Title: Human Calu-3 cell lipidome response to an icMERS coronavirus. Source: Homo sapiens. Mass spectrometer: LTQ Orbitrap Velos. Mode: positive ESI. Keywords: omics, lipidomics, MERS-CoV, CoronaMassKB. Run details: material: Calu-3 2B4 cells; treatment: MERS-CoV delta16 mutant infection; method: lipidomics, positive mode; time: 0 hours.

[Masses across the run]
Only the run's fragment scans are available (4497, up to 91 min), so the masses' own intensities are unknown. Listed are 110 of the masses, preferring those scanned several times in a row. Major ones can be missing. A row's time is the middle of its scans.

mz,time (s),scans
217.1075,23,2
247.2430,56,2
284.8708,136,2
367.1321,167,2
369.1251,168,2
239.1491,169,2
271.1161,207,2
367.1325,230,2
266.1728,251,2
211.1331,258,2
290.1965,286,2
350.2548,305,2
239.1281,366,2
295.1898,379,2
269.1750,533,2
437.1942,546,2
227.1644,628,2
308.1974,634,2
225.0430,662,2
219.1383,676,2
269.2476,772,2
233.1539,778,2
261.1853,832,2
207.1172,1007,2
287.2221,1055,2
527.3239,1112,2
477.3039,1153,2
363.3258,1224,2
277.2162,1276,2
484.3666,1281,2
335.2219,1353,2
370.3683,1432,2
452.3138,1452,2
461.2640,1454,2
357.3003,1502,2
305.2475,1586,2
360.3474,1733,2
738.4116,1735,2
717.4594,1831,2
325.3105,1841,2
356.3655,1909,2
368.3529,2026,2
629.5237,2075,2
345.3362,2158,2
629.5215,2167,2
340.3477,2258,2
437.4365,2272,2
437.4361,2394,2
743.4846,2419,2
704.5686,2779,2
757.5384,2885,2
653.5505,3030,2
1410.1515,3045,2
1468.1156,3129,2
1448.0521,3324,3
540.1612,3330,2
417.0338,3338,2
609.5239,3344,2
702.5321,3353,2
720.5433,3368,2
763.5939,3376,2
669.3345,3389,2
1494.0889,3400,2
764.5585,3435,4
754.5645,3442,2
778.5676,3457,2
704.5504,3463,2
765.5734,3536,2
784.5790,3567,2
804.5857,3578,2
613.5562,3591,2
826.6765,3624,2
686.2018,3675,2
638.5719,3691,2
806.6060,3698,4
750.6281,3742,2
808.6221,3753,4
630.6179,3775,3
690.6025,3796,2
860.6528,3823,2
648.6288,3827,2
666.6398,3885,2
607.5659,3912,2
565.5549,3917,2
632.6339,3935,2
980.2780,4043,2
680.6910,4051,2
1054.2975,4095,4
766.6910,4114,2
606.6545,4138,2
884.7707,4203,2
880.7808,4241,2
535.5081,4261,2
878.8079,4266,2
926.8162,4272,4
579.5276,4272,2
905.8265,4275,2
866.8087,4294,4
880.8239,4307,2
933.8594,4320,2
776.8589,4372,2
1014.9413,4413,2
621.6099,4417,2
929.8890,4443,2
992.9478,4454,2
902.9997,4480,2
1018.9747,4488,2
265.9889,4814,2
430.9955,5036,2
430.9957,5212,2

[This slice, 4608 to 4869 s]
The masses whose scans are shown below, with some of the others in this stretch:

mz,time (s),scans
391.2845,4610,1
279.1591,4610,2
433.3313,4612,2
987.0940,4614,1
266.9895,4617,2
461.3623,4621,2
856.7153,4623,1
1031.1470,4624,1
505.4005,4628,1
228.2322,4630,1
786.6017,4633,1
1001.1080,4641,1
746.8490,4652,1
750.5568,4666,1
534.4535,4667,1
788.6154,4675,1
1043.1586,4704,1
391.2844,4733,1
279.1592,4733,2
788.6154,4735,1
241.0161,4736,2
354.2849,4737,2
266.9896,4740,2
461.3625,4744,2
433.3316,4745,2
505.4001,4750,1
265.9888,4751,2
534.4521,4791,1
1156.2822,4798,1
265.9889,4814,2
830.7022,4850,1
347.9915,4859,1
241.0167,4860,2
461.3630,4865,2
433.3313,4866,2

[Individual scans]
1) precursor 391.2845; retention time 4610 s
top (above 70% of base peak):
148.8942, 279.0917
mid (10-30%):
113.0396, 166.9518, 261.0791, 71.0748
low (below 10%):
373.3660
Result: Best ion formula, uncertain: C24H39O4+. A better scan would help confirm this. Some main peaks are unassigned, so the spectrum may be mixed.

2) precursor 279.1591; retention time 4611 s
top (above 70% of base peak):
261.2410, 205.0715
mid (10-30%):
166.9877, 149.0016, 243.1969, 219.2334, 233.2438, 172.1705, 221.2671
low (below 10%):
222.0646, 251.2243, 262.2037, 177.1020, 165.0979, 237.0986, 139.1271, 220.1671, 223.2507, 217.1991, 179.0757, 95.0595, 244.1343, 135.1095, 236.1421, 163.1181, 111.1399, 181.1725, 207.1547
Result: Ion formula C16H23O4+; adduct and structure open. A better scan would help confirm this. Some main peaks are unassigned, so the spectrum may be mixed.

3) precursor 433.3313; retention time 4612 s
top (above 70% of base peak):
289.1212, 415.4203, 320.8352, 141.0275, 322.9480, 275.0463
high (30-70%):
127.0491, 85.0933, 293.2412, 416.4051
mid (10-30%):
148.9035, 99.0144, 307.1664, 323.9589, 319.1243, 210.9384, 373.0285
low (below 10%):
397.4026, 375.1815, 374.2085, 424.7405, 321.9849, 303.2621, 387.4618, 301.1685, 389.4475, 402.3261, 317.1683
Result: Best ion formula, uncertain: C27H45O4+. A better scan would help confirm this. Some main peaks are unassigned, so the spectrum may be mixed.

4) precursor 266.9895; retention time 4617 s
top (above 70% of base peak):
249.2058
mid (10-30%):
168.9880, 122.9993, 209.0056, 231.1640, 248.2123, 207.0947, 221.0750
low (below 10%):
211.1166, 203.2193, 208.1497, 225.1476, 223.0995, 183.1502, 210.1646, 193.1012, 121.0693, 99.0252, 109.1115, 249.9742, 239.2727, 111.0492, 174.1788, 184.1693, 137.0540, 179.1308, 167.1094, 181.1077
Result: Likely inorganic or metal-containing ion. A better scan would help confirm this.

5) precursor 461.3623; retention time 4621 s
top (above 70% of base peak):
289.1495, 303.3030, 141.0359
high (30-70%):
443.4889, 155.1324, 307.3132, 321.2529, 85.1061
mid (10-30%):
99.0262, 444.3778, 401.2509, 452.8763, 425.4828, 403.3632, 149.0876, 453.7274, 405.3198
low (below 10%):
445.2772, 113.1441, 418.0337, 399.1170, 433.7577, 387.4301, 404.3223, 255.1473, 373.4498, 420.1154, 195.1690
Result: Best ion formula, uncertain: C29H49O4+. A better scan would help confirm this. Some main peaks are unassigned, so the spectrum may be mixed.

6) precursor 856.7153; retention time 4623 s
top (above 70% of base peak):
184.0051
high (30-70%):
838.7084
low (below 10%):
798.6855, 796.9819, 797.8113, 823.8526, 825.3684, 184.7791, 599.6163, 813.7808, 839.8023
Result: Best ion formula, uncertain: C50H99NO7P+. A better scan would help confirm this.

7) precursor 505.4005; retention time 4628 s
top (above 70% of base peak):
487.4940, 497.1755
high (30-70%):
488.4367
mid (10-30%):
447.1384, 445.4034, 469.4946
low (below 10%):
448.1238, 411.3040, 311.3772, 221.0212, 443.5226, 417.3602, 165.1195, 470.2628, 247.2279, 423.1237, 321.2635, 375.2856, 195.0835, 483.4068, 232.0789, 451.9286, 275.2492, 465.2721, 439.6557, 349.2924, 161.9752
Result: Best ion formula, uncertain: C30H53N2O4+. A better scan would help confirm this. Some main peaks are unassigned, so the spectrum may be mixed.

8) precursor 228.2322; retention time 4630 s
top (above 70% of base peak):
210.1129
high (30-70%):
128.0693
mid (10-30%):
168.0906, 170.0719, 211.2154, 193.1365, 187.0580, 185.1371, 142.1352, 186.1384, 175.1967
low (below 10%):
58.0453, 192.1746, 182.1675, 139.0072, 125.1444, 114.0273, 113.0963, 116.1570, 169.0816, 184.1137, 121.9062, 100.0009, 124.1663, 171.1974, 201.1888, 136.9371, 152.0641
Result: Best ion formula, uncertain: C14H30NO+. Some main peaks are unassigned, so the spectrum may be mixed.

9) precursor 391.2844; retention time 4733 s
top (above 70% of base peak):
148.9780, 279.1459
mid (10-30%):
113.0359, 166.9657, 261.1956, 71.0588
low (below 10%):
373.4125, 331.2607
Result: Best ion formula, uncertain: C24H39O4+. A better scan would help confirm this. Some main peaks are unassigned, so the spectrum may be mixed.

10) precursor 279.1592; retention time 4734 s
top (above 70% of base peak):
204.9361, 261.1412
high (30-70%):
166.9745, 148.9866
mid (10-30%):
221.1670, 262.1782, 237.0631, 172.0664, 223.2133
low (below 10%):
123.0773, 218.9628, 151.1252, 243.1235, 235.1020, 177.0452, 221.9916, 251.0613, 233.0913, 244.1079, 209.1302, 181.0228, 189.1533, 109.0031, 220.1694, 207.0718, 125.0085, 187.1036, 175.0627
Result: Ion formula C16H23O4+; adduct and structure open. A better scan would help confirm this. Some main peaks are unassigned, so the spectrum may be mixed.

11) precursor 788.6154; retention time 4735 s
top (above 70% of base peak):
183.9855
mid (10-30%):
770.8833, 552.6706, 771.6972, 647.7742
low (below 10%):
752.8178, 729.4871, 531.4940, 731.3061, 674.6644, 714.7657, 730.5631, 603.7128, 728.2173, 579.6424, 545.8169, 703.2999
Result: Best ion formula, uncertain: C44H87NO8P+. A better scan would help confirm this. Some main peaks are unassigned, so the spectrum may be mixed.

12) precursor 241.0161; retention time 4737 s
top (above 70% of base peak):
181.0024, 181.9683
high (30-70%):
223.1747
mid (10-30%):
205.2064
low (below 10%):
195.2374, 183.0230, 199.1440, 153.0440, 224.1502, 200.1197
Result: Likely inorganic or metal-containing ion. A better scan would help confirm this.

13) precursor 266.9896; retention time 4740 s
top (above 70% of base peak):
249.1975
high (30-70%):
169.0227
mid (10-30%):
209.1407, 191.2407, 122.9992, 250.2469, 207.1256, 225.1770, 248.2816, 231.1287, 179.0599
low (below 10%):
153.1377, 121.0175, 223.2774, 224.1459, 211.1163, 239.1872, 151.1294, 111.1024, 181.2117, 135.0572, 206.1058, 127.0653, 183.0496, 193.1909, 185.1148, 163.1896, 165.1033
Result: Likely inorganic or metal-containing ion. A better scan would help confirm this.

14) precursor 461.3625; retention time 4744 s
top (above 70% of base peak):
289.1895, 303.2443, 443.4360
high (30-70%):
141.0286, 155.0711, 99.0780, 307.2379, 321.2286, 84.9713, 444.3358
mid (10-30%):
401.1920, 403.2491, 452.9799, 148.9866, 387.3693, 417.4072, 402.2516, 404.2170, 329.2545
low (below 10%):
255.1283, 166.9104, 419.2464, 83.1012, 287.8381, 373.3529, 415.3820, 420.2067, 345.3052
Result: Best ion formula, uncertain: C29H49O4+. A better scan would help confirm this. Some main peaks are unassigned, so the spectrum may be mixed.

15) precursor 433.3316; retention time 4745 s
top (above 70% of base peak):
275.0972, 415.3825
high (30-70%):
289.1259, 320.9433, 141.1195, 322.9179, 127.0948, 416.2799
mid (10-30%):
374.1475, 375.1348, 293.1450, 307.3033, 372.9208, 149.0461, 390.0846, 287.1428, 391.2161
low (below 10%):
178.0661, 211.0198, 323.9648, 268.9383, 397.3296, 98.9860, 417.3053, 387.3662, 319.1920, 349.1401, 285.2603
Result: Best ion formula, uncertain: C27H45O4+. A better scan would help confirm this. Some main peaks are unassigned, so the spectrum may be mixed.

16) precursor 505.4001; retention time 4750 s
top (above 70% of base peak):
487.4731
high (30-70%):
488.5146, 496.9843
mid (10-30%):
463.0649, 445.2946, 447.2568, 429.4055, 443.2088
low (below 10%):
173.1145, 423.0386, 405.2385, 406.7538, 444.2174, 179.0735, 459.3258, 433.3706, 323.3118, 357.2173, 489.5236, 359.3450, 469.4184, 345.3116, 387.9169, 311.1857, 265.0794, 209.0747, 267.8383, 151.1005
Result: Best ion formula, uncertain: C30H53N2O4+. A better scan would help confirm this. Some main peaks are unassigned, so the spectrum may be mixed.

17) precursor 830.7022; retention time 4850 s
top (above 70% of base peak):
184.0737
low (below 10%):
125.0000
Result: Lipid PC O-40:1 (C48H96NO7P, [M+H]+); chains and positions are not fixed.
Assigned peaks:
  184.0737 = C5H15NO4P+

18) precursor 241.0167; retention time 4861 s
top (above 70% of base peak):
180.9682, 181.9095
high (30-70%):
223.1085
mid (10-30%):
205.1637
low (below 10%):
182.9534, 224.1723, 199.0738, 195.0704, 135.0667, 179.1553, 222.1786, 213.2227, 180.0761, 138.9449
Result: Likely inorganic or metal-containing ion. A better scan would help confirm this.

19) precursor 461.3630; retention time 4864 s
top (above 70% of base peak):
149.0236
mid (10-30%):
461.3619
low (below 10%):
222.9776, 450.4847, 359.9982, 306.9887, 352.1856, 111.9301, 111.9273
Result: Best ion formula, uncertain: C29H49O4+. Class: Benzene and substituted derivatives.
Candidates for C29H48O4 [M+H]+, with the chance of each:
  1-O-decyl 2-O-undecyl benzene-1,2-dicarboxylate, CCCCCCCCCCCOC(=O)c1ccccc1C(=O)OCCCCCCCCCC (0.17)
  1-O-decyl 2-O-(9-methyldecyl) benzene-1,2-dicarboxylate, CCCCCCCCCCOC(=O)c1ccccc1C(=O)OCCCCCCCCC(C)C (0.06)
  1-O-hexadecyl 2-O-(3-methylbutyl) benzene-1,2-dicarboxylate, CCCCCCCCCCCCCCCCOC(=O)c1ccccc1C(=O)OCCC(C)C (0.05)
  2-O-(8-methylnonyl) 1-O-undecyl benzene-1,2-dicarboxylate, CCCCCCCCCCCOC(=O)c1ccccc1C(=O)OCCCCCCCC(C)C (0.04)
  2-O-hexan-3-yl 1-O-pentadecyl benzene-1,2-dicarboxylate, CCCCCCCCCCCCCCCOC(=O)c1ccccc1C(=O)OC(CC)CCC (0.04)
  not listed (0.64)
Assigned peaks:
  149.0236 = C8H5O3+
  461.3619 = C29H49O4+ precursor

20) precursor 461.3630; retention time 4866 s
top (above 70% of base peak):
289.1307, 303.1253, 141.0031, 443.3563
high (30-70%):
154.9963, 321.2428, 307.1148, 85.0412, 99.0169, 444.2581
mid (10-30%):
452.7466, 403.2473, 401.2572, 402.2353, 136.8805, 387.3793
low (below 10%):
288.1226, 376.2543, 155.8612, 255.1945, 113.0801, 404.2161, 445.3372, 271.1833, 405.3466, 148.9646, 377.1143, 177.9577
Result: Best ion formula, uncertain: C29H49O4+. A better scan would help confirm this. Some main peaks are unassigned, so the spectrum may be mixed.

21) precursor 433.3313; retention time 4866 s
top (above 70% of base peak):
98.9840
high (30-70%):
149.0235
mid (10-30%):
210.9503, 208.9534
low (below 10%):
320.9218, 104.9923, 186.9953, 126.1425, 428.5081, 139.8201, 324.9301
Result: Best ion formula, uncertain: C27H45O4+. A better scan would help confirm this. Some main peaks are unassigned, so the spectrum may be mixed.

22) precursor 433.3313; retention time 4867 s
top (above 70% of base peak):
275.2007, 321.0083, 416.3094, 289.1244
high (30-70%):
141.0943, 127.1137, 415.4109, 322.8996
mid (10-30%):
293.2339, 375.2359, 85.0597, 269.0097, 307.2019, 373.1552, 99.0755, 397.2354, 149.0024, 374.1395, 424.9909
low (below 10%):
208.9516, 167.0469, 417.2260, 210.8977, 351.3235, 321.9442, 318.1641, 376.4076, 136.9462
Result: Best ion formula, uncertain: C27H45O4+. Some main peaks are unassigned, so the spectrum may be mixed.

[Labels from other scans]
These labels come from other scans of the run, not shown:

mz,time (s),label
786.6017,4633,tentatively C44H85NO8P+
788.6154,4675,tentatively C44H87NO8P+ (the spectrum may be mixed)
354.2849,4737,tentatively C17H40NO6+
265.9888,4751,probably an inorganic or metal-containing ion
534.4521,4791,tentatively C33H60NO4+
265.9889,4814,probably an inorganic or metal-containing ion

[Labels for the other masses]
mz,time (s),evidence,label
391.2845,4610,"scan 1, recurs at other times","tentatively C24H39O4+ (the spectrum may be mixed) (perhaps background, or a peak's tail)"
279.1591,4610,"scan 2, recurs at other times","probably C16H23O4+ (the spectrum may be mixed) (perhaps background, or a peak's tail)"
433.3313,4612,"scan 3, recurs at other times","tentatively C27H45O4+ (the spectrum may be mixed) (perhaps background, or a peak's tail)"
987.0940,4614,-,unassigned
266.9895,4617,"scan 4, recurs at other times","probably an inorganic or metal-containing ion (perhaps background, or a peak's tail)"
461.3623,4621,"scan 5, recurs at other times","tentatively C29H49O4+ (the spectrum may be mixed) (perhaps background, or a peak's tail)"
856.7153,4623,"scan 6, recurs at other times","tentatively C50H99NO7P+ (perhaps background, or a peak's tail)"
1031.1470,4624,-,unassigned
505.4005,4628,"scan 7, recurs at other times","tentatively C30H53N2O4+ (the spectrum may be mixed) (perhaps background, or a peak's tail)"
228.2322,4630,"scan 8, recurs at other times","tentatively C14H30NO+ (the spectrum may be mixed) (perhaps background, or a peak's tail)"
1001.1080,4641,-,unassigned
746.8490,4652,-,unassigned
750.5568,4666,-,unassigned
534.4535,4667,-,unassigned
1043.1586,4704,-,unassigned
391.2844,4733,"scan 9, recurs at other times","tentatively C24H39O4+ (the spectrum may be mixed) (perhaps background, or a peak's tail)"
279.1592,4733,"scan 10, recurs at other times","probably C16H23O4+ (the spectrum may be mixed) (perhaps background, or a peak's tail)"
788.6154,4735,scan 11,tentatively C44H87NO8P+ (the spectrum may be mixed)
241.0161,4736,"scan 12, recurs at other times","probably an inorganic or metal-containing ion (perhaps background, or a peak's tail)"
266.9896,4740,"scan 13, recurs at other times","probably an inorganic or metal-containing ion (perhaps background, or a peak's tail)"
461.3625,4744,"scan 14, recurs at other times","tentatively C29H49O4+ (the spectrum may be mixed) (perhaps background, or a peak's tail)"
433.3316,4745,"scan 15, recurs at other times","tentatively C27H45O4+ (the spectrum may be mixed) (perhaps background, or a peak's tail)"
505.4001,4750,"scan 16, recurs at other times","tentatively C30H53N2O4+ (the spectrum may be mixed) (perhaps background, or a peak's tail)"
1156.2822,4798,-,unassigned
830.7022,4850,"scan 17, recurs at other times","PC O-40:1, C48H96NO7P [M+H]+ (perhaps background, or a peak's tail)"
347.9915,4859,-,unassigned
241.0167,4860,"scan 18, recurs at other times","probably an inorganic or metal-containing ion (perhaps background, or a peak's tail)"
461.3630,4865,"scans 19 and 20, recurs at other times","tentatively C29H49O4+ (perhaps background, or a peak's tail)"
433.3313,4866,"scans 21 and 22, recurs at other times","tentatively C27H45O4+ (the spectrum may be mixed) (perhaps background, or a peak's tail)"